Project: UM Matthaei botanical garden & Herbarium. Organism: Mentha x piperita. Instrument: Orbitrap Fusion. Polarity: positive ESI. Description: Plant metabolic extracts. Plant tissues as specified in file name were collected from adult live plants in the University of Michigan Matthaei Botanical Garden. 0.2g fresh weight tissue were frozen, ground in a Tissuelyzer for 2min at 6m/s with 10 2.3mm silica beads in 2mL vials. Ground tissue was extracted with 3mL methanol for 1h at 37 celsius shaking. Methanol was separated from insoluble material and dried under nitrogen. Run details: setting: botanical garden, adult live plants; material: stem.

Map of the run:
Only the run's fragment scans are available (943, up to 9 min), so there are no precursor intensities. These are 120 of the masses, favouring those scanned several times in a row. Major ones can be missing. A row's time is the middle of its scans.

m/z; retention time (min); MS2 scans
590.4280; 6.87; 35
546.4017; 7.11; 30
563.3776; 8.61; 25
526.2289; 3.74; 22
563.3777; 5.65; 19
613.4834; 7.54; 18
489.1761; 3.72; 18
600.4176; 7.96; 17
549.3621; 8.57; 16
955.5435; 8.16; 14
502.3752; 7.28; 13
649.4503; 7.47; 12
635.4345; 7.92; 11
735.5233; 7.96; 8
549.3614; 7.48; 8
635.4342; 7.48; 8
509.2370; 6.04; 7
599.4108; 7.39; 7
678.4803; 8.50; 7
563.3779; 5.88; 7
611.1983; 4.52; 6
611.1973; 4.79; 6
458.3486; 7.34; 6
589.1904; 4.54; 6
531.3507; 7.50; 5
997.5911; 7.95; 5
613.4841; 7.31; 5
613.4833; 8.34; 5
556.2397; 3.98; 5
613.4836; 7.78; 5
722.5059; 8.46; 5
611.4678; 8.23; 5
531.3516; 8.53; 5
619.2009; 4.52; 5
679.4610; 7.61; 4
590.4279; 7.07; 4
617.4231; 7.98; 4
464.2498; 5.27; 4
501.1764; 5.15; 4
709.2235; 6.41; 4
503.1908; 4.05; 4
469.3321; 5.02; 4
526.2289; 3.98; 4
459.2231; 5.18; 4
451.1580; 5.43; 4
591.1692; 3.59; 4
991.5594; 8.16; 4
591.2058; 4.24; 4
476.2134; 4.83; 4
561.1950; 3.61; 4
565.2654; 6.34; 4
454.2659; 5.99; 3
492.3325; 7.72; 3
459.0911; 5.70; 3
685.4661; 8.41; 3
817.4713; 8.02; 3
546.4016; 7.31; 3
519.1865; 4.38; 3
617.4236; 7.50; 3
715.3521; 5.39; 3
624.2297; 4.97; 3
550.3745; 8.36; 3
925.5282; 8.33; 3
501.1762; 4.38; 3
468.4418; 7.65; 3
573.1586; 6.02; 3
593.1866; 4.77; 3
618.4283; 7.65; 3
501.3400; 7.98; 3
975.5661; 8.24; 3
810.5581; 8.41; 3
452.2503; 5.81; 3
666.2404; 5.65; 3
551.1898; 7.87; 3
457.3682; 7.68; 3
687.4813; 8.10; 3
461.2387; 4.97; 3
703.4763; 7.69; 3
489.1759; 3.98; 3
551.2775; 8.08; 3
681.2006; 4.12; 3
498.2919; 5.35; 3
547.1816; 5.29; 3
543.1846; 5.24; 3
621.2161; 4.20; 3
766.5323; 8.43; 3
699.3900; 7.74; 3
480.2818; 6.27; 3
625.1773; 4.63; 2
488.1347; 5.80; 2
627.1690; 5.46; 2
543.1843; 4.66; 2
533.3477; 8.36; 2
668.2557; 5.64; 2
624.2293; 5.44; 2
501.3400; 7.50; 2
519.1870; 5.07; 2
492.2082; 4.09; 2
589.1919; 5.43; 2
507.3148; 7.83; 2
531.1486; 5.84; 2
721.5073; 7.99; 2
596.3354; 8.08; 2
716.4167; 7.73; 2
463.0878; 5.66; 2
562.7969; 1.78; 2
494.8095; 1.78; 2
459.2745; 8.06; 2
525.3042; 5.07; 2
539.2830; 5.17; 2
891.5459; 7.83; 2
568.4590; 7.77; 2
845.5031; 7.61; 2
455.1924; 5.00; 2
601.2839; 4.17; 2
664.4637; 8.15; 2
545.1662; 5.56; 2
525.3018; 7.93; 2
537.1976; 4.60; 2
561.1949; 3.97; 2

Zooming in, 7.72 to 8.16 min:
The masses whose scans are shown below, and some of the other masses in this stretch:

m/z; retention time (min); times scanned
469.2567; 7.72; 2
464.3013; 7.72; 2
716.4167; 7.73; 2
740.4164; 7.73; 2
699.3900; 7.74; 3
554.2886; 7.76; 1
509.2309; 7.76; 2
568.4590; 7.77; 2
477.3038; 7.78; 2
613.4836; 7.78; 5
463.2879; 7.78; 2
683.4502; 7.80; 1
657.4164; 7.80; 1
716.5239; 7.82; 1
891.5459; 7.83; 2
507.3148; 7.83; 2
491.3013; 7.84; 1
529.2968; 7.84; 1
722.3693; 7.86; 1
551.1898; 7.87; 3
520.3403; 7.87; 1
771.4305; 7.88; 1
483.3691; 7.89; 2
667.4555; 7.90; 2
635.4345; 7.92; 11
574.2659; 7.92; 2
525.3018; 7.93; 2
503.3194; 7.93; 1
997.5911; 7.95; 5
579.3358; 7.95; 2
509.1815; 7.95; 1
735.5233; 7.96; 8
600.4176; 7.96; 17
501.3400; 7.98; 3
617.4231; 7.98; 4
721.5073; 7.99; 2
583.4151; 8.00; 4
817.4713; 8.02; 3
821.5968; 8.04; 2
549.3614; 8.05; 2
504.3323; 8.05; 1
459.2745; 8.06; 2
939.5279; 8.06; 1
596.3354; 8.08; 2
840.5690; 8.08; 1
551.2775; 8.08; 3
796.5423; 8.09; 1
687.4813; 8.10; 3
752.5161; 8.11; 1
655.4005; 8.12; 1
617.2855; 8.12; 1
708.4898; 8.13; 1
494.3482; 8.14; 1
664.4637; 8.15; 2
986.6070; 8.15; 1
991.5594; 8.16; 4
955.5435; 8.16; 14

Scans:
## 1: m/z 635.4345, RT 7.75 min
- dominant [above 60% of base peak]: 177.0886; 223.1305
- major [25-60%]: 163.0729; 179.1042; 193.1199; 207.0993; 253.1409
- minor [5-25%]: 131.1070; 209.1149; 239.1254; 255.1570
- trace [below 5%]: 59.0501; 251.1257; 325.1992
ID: Small ions: 131.1070 C7H15O2+. No formula scored well. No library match.

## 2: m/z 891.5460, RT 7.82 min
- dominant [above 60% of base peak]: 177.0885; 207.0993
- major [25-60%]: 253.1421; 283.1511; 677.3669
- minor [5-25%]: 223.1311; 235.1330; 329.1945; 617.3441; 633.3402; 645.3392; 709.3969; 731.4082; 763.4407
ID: No formula scored well. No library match.

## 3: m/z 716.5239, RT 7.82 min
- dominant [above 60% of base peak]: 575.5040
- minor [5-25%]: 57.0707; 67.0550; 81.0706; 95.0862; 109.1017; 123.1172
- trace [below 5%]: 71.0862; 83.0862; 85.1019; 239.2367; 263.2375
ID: [M+H]+ of PE 34:2, C39H74NO8P (rule-based lipid annotation).
Peaks: m/z 57.0707 C4H9+; m/z 67.0550 C5H7+; m/z 71.0862 C5H11+; m/z 81.0706 C6H9+; m/z 83.0862 C6H11+; m/z 95.0862 C7H11+; m/z 109.1017 C8H13+; m/z 123.1172 C9H15+; m/z 575.5040 C37H67O4+ loss of C2H8NO4P

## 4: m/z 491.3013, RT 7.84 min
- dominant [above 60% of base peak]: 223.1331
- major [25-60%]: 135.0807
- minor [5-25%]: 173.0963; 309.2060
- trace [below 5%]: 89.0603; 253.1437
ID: The ion is C28H43O7+. Class: Benzene and substituted derivatives.
Peaks: m/z 135.0807 C9H11O+; m/z 173.0963 C12H13O+; m/z 223.1331 C13H19O3+; m/z 309.2060 C18H29O4+ loss of C10H14O3

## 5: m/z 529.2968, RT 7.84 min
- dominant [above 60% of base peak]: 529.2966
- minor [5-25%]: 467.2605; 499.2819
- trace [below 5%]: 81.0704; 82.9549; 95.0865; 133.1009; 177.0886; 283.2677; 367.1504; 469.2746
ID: Small ions: 133.1009 C10H13+, 81.0704 C6H9+. No formula scored well. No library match.

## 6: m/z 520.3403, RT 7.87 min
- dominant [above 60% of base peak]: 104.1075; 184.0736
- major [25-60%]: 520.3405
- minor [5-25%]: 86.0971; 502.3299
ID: lysophosphatidylcholine; LPC 18:2; C26H50NO7P; [M+H]+. Double-bond position and branching are not determined.
Peaks: m/z 86.0971 C5H12N+; m/z 104.1075 C5H14NO+; m/z 184.0736 C5H15NO4P+; m/z 502.3299 C26H49NO6P+ loss of H2O; m/z 520.3405 C26H51NO7P+ (precursor)

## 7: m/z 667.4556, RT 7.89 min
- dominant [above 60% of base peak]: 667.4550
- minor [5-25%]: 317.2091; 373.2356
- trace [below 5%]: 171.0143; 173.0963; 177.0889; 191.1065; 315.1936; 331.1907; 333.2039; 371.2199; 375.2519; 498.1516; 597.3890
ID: C39H64NaO7+; most likely C39H64O7 as [M+Na]+. No structure assigned.
Possible structures for C39H64O7 [M+Na]+ (probability): DG(9D3/9D3/0:0), CCCc1oc(CCCCCCCCC(=O)OCC(CO)OC(=O)CCCCCCCCc2oc(CCC)c(C)c2C)c(C)c1C: 48%; CCCCCCc1ccc(CCCCCCCC(=O)OCC(O)COC(=O)CCCCCCCc2ccc(CCCCCC)o2)o1: 4%; none of these: 48%
Peaks: m/z 173.0963 C12H13O+; m/z 177.0889 C9H14NaO2+; m/z 191.1065 C12H15O2+; m/z 315.1936 C18H28NaO3+; m/z 317.2091 C18H30NaO3+; m/z 331.1907 C20H27O4+; m/z 333.2039 C18H30NaO4+; m/z 371.2199 C21H32NaO4+; m/z 373.2356 C21H34NaO4+; m/z 375.2519 C21H36NaO4+; m/z 667.4550 C39H64NaO7+ (precursor)

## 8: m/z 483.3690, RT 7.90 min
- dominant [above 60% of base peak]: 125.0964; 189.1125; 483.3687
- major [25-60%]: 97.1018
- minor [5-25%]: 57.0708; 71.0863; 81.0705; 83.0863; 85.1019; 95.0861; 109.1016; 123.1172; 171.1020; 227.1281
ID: C28H51O6+ fits the precursor's mass; [M+H]+ of C28H50O6. Structure not assigned.
Peaks: m/z 57.0708 C4H9+; m/z 71.0863 C5H11+; m/z 81.0705 C6H9+; m/z 83.0863 C6H11+; m/z 85.1019 C6H13+; m/z 95.0861 C7H11+; m/z 97.1018 C7H13+; m/z 109.1016 C8H13+; m/z 123.1172 C9H15+; m/z 125.0964 C8H13O+; m/z 171.1020 C9H15O3+; m/z 189.1125 C9H17O4+; m/z 227.1281 C12H19O4+; m/z 483.3687 C28H51O6+ (precursor)

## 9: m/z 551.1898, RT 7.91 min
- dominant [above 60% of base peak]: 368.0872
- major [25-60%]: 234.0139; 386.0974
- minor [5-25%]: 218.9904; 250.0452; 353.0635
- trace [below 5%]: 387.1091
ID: C28H32NaO10+; most likely C28H32O10 as [M+Na]+. No structure assigned.
Peaks: m/z 234.0139 C9H7NaO6+•; m/z 250.0452 C10H11NaO6+•; m/z 353.0635 C17H14NaO7+ loss of C11H18O3; m/z 368.0872 C18H17NaO7+•; m/z 386.0974 C18H19NaO8+•

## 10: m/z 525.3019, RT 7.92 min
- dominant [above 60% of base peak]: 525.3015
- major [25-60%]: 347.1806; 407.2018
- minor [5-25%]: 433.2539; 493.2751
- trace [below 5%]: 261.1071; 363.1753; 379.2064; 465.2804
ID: Neutral losses: CH4O to 493.2751, C2H4O2 to 465.2804. Formula candidates: C35H41O4+ 0.10. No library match.

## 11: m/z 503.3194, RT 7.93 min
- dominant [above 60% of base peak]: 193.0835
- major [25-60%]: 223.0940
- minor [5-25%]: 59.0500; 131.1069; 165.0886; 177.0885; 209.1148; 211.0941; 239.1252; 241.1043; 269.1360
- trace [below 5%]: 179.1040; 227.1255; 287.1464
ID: Small ions: 131.1069 C7H15O2+. No formula scored well. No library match.

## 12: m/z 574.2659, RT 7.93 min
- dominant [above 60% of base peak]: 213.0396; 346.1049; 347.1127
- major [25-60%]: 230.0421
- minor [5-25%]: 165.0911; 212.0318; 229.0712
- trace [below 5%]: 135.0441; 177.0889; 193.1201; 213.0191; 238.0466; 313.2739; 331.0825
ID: Ion formula probably C30H40NO10+. This ion alone may not settle the call.
Peaks: m/z 165.0911 C10H13O2+; m/z 212.0318 C9H8O6+•; m/z 213.0396 C9H9O6+; m/z 229.0712 C10H13O6+; m/z 230.0421 C9H10O7+•; m/z 346.1049 C18H18O7+•; m/z 347.1127 C18H19O7+

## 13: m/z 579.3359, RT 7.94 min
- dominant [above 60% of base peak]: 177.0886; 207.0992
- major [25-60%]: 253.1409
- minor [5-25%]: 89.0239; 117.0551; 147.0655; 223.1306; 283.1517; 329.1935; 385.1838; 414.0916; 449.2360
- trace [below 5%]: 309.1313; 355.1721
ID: Small ions: 147.0655 C6H11O4+, 117.0551 C5H9O3+, 89.0239 C3H5O3+. No formula scored well. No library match.

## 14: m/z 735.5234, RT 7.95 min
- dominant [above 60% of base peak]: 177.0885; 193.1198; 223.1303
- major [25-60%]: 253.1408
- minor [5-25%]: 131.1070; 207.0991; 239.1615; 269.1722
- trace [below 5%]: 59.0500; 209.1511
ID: Ion formula probably C37H76NaO12+. This ion alone may not settle the call.
Peaks: m/z 59.0500 C3H7O+; m/z 131.1070 C7H15O2+; m/z 239.1615 C12H24NaO3+; m/z 269.1722 C13H26NaO4+

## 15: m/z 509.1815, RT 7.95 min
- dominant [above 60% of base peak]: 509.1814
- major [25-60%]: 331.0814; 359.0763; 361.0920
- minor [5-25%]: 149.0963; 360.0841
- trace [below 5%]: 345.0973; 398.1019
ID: Level 4: C28H29O9+.
Peaks: m/z 149.0963 C10H13O+; m/z 331.0814 C17H15O7+ loss of C11H14O2; m/z 359.0763 C18H15O8+ loss of C10H14O; m/z 360.0841 C18H16O8+•; m/z 361.0920 C18H17O8+ loss of C10H12O; m/z 509.1814 C28H29O9+ (precursor)

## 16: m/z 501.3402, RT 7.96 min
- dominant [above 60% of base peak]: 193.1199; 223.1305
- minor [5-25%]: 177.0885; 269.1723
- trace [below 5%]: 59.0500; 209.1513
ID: Formula candidates: C25H50NaO8+ 0.44. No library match.

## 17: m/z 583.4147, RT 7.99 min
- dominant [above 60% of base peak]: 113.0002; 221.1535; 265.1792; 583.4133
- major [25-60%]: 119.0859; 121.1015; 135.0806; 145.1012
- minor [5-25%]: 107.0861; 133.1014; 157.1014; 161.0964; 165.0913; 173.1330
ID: C40H55O3+; most likely C40H54O3 as [M+H]+. No structure assigned. Class: Prenol lipids. This scan alone may not settle the call.
Possible structures for C40H54O3 [M+H]+ (probability): CC(C#CC1=C(C)CCCC1(C)C)=CC=CC(C)=CC=CC=C(C)C=CC=C(C)C=CC12OC1(C)CC(O)(O)CC2(C)C: 6%; Cyclodiadinoxanthin, CC(C#CC1=C(C)CC(O)CC1(C)C)=CC=CC(C)=CC=CC=C(C)C=CC=C(C)C=CC12OC(CC1(C)C)CC2(C)O: 5%; CC(C=CC=C(C)C=CC1=C(C)CC(O)CC1(C)C)=CC=CC=C(C)C=CC=C(C)C=CC12OC(CC1(C)C)C(=O)C2C: 4%; none of these: 85%
Peaks: m/z 107.0861 C8H11+; m/z 119.0859 C9H11+; m/z 121.1015 C9H13+; m/z 133.1014 C10H13+; m/z 135.0806 C9H11O+; m/z 145.1012 C11H13+; m/z 157.1014 C12H13+; m/z 161.0964 C11H13O+; m/z 165.0913 C10H13O2+; m/z 173.1330 C13H17+; m/z 221.1535 C14H21O2+; m/z 583.4133 C40H55O3+ (precursor)

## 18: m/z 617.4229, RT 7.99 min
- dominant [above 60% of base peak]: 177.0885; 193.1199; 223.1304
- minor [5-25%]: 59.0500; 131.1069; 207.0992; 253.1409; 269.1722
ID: Small ions: 131.1069 C7H15O2+. No formula scored well. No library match.

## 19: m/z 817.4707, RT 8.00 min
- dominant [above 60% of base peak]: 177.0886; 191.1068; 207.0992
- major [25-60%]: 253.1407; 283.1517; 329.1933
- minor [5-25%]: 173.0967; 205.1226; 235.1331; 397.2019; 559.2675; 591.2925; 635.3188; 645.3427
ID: Ion formula probably C40H74KO14+. This ion alone may not settle the call. Much of the strong signal is not assigned to this ion.

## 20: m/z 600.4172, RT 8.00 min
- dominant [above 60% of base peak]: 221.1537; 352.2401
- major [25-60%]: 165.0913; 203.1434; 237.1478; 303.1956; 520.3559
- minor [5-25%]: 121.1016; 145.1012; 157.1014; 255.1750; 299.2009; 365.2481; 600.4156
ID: Small ions: 157.1014 C12H13+, 145.1012 C11H13+, 121.1016 C9H13+. No formula scored well. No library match.

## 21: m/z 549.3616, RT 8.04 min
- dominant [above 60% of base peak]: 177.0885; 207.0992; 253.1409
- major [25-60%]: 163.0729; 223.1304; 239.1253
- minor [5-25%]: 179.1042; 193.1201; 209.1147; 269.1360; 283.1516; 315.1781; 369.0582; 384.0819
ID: Formula candidates: C26H54NaO10+ 0.20. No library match.

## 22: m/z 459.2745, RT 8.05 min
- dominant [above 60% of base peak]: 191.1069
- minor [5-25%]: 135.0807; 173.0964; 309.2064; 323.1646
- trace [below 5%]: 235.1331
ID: The ion is C27H39O6+. Class: Benzene and substituted derivatives.
Peaks: m/z 135.0807 C9H11O+; m/z 173.0964 C12H13O+; m/z 191.1069 C12H15O2+; m/z 309.2064 C18H29O4+ loss of C9H10O2

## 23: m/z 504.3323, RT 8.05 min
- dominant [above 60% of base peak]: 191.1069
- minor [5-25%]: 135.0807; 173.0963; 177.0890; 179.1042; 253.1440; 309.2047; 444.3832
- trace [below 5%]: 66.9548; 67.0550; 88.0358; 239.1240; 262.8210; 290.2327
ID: C29H46NO6+; most likely C29H42O6 as [M+NH4]+. No structure assigned. Class: Benzene and substituted derivatives.
Peaks: m/z 135.0807 C9H11O+; m/z 173.0963 C12H13O+; m/z 191.1069 C12H15O2+; m/z 253.1440 C14H21O4+; m/z 290.2327 C15H32NO4+

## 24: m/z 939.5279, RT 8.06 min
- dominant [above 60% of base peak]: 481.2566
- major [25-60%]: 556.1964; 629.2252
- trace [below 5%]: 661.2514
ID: [2M+Na]+ of C27H38O6; best candidate, uncertain: CCCCOCCOCC(O)COc1ccc(C(C)(C)c2ccc(OCC3CO3)cc2)cc1. Class: Benzene and substituted derivatives. This ion alone may not settle the call.
Peaks: m/z 481.2566 C27H38NaO6+; m/z 556.1964 C29H32O11+•

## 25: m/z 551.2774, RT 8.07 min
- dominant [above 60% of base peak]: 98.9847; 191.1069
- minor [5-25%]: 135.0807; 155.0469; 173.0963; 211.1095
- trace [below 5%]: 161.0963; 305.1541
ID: C29H44O8P+; most likely C29H43O8P as [M+H]+. No structure assigned.
Possible structures for C29H43O8P [M+H]+ (probability): CCCCOP(=O)(OCCCC)OCC(O)COc1ccc(C(C)(C)c2ccc(OCC3CO3)cc2)cc1 (in silico): 20%; none of these: 80%
Peaks: m/z 98.9847 H4O4P+; m/z 135.0807 C9H11O+; m/z 155.0469 C4H12O4P+; m/z 173.0963 C12H13O+; m/z 191.1069 C12H15O2+; m/z 211.1095 C8H20O4P+

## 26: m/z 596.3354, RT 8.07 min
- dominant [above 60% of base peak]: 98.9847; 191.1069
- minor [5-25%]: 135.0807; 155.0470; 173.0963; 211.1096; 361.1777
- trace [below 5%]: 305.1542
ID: C31H51NO8P+; most likely C31H47O8P as [M+NH4]+. No structure assigned.
Peaks: m/z 98.9847 H4O4P+; m/z 135.0807 C9H11O+; m/z 155.0470 C4H12O4P+; m/z 173.0963 C12H13O+; m/z 191.1069 C12H15O2+; m/z 211.1096 C8H20O4P+; m/z 361.1777 C17H30O6P+

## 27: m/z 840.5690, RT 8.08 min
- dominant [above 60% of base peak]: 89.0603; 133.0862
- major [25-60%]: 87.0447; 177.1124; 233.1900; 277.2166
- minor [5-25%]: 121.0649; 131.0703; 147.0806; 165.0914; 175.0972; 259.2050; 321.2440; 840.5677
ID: C42H82NO15+; most likely C42H78O15 as [M+NH4]+. No structure assigned.
Peaks: m/z 87.0447 C4H7O2+; m/z 89.0603 C4H9O2+; m/z 121.0649 C8H9O+; m/z 131.0703 C6H11O3+; m/z 133.0862 C6H13O3+; m/z 147.0806 C10H11O+; m/z 165.0914 C10H13O2+; m/z 175.0972 C8H15O4+; m/z 177.1124 C8H17O4+; m/z 233.1900 C16H25O+; m/z 277.2166 C18H29O2+; m/z 321.2440 C20H33O3+; m/z 840.5677 C42H82NO15+ (precursor)

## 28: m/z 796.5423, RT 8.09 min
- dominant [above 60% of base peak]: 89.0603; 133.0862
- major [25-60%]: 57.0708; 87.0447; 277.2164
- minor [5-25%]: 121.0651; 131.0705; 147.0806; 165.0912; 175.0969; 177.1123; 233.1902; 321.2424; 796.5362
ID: C40H78NO14+; most likely C40H74O14 as [M+NH4]+. No structure assigned. Class: Benzene and substituted derivatives.
Possible structures for C40H74O14 [M+NH4]+ (probability): Triton X-100.13, CC(C)(C)CC(C)(C)c1ccc(OCCOCCOCCOCCOCCOCCOCCOCCOCCOCCOCCOCCOCCO)cc1: 48%; CCCCCCCCc1ccc(OCCOCCOCCOCCOCCOCCOCCOCCOCCOCCOCCOCCOCCO)cc1: 15%; none of these: 37%
Peaks: m/z 57.0708 C4H9+; m/z 87.0447 C4H7O2+; m/z 89.0603 C4H9O2+; m/z 121.0651 C8H9O+; m/z 131.0705 C6H11O3+; m/z 133.0862 C6H13O3+; m/z 147.0806 C10H11O+; m/z 165.0912 C10H13O2+; m/z 175.0969 C8H15O4+; m/z 177.1123 C8H17O4+; m/z 233.1902 C16H25O+; m/z 277.2164 C18H29O2+; m/z 321.2424 C20H33O3+; m/z 796.5362 C40H78NO14+ (precursor)

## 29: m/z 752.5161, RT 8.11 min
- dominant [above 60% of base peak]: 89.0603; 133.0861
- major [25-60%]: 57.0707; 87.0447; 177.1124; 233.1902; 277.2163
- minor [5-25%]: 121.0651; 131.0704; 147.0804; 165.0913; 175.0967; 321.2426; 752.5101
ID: [M+NH4]+ of C38H70O13, probably CC(C)(C)CC(C)(C)c1ccc(OCCOCCOCCOCCOCCOCCOCCOCCOCCOCCOCCOCCO)cc1. Class: Benzene and substituted derivatives.
Possible structures for C38H70O13 [M+NH4]+ (probability): CC(C)(C)CC(C)(C)c1ccc(OCCOCCOCCOCCOCCOCCOCCOCCOCCOCCOCCOCCO)cc1: 74%; CCCCCCCCc1ccc(OCCOCCOCCOCCOCCOCCOCCOCCOCCOCCOCCOCCO)cc1: 4%; none of these: 22%
Peaks: m/z 57.0707 C4H9+ from *C(C)(C)C; m/z 87.0447 C4H7O2+; m/z 89.0603 C4H9O2+ from *CCOCCO; m/z 121.0651 C8H9O+; m/z 131.0704 C6H11O3+; m/z 133.0861 C6H13O3+ from *CCOCCOCCO; m/z 147.0804 C10H11O+; m/z 165.0913 C10H13O2+; m/z 175.0967 C8H15O4+; m/z 177.1124 C8H17O4+ from *CCOCCOCCOCCO; m/z 233.1902 C16H25O+ from *CCOc1ccc(C(C)(C)CC(C)(C)C)cc1; m/z 277.2163 C18H29O2+ from *CCOCCOc1ccc(C(C)(C)CC(C)(C)C)cc1; m/z 321.2426 C20H33O3+ from *CCOCCOCCOc1ccc(C(C)(C)CC(C)(C)C)cc1; m/z 752.5101 C38H74NO13+ (precursor)

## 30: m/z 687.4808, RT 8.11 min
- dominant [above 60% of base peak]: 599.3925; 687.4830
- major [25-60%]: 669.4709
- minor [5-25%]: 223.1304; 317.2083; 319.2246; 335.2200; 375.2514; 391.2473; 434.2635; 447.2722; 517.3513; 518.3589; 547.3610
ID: Neutral losses: H2O to 669.4709. Formula candidates: C39H68NaO8+ 0.76. If right, neutral C39H68O8, [M+Na]+. Assuming C39H68NaO8+: assigned ions: 669.4709 C39H66NaO7+, 599.3925 C34H56NaO7+, 547.3610 C30H52NaO7+, 517.3513 C29H50NaO6+, 447.2722 C24H40NaO6+, 391.2473 C21H36NaO5+, 375.2514 C21H36NaO4+, 335.2200 C18H32NaO4+, 319.2246 C18H32NaO3+, 223.1304 C11H20NaO3+. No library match.

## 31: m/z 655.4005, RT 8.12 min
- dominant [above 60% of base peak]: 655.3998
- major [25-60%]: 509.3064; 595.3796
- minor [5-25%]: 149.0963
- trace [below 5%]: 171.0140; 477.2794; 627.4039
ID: Neutral losses: C2H4O2 to 595.3796. Small ions: 149.0963 C10H13O+. No formula scored well. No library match.

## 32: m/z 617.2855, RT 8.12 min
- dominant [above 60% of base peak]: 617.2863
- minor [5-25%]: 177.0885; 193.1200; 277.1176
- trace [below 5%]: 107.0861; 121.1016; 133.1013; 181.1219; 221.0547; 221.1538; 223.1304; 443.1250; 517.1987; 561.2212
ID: Small ions: 133.1013 C10H13+, 121.1016 C9H13+, 107.0861 C8H11+. No formula scored well. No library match.

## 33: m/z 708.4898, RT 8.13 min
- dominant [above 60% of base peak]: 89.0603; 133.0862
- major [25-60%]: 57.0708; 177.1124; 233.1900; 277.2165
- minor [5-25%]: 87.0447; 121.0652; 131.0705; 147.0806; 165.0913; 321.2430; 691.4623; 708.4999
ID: [M+NH4]+ of C36H66O12; best candidate, uncertain: Octoxynol-11, CC(C)(C)CC(C)(C)c1ccc(OCCOCCOCCOCCOCCOCCOCCOCCOCCOCCOCCO)cc1. Class: Benzene and substituted derivatives.
Possible structures for C36H66O12 [M+NH4]+ (probability): Octoxynol-11, CC(C)(C)CC(C)(C)c1ccc(OCCOCCOCCOCCOCCOCCOCCOCCOCCOCCOCCO)cc1: 64%; CCCCCCCCc1ccc(OCCOCCOCCOCCOCCOCCOCCOCCOCCOCCOCCO)cc1: 3%; none of these: 33%
Peaks: m/z 57.0708 C4H9+; m/z 87.0447 C4H7O2+; m/z 89.0603 C4H9O2+; m/z 121.0652 C8H9O+; m/z 131.0705 C6H11O3+; m/z 133.0862 C6H13O3+; m/z 147.0806 C10H11O+; m/z 165.0913 C10H13O2+; m/z 177.1124 C8H17O4+; m/z 233.1900 C16H25O+; m/z 277.2165 C18H29O2+; m/z 321.2430 C20H33O3+; m/z 691.4623 C36H67O12+ loss of NH3

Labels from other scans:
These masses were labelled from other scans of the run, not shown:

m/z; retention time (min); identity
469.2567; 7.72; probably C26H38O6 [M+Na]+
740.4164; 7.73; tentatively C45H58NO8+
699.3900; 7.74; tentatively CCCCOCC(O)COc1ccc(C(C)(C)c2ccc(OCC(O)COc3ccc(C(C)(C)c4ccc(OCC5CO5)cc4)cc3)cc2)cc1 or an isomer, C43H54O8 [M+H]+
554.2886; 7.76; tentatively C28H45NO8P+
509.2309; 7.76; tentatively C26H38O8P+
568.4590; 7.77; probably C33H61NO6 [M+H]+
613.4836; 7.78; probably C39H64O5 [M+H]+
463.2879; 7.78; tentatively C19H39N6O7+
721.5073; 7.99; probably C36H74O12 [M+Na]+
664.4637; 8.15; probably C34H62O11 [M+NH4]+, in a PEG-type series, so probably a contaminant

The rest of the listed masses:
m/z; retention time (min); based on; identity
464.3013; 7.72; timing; probably [M+NH4]+ of the molecule that gives 469.2567 (C26H38O6)
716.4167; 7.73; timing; probably [M+NH4]+ of the molecule that gives 699.3900 (C43H54O8)
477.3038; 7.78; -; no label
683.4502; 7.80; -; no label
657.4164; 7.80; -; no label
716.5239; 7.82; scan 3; PE 34:2, C39H74NO8P [M+H]+
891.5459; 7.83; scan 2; no label
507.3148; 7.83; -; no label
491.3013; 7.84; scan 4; C28H43O7+
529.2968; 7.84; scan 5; no label
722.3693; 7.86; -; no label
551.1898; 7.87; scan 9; probably C28H32O10 [M+Na]+
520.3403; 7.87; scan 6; LPC 18:2, C26H50NO7P [M+H]+
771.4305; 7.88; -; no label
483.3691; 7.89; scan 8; probably C28H50O6 [M+H]+
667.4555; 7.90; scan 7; probably C39H64O7 [M+Na]+
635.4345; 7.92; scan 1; no label
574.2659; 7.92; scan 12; tentatively C30H40NO10+
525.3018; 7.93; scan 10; no label
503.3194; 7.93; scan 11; no label
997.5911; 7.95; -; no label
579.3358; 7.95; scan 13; no label
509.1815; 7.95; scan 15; C28H29O9+
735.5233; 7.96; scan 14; tentatively C37H76NaO12+
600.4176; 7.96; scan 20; no label
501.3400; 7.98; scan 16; no label
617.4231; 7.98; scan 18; no label
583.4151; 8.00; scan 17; probably C40H54O3 [M+H]+
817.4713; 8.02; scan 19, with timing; probably [M+K]+ of the molecule that gives 796.5423 (C40H74O14), in a PEG-type series, so probably a contaminant
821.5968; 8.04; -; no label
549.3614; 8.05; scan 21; no label
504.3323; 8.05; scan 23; probably C29H42O6 [M+NH4]+
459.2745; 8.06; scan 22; C27H39O6+
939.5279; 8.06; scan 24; tentatively CCCCOCCOCC(O)COc1ccc(C(C)(C)c2ccc(OCC3CO3)cc2)cc1, C27H38O6 [2M+Na]+, usually a lab contaminant
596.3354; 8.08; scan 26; probably C31H47O8P [M+NH4]+
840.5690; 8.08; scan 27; probably C42H78O15 [M+NH4]+, in a PEG-type series, so probably a contaminant
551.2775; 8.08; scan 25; probably C29H43O8P [M+H]+
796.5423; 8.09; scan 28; probably C40H74O14 [M+NH4]+, in a PEG-type series, so probably a contaminant
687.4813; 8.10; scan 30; no label
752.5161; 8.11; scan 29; likely CC(C)(C)CC(C)(C)c1ccc(OCCOCCOCCOCCOCCOCCOCCOCCOCCOCCOCCOCCO)cc1, C38H70O13 [M+NH4]+, usually a lab contaminant
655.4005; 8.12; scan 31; no label
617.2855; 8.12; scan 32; no label
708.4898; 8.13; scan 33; tentatively Octoxynol-11, C36H66O12 [M+NH4]+, usually a lab contaminant
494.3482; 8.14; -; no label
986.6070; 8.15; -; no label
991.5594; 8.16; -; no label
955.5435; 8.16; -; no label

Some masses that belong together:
- At 7.72 min, 2 masses probably come from one molecule, C26H38O6: 469.2567 [M+Na]+ and 464.3013 [M+NH4]+.
- At 7.74 min, 2 masses probably come from one molecule, tentatively CCCCOCC(O)COc1ccc(C(C)(C)c2ccc(OCC(O)COc3ccc(C(C)(C)c4ccc(OCC5CO5)cc4)cc3)cc2)cc1 or an isomer (C43H54O8): 699.3900 [M+H]+ and 716.4167 [M+NH4]+.
- At 8.09 min, 2 masses probably come from one molecule, C40H74O14, in a PEG-type series, so probably a contaminant: 796.5423 [M+NH4]+ and 817.4713 [M+K]+.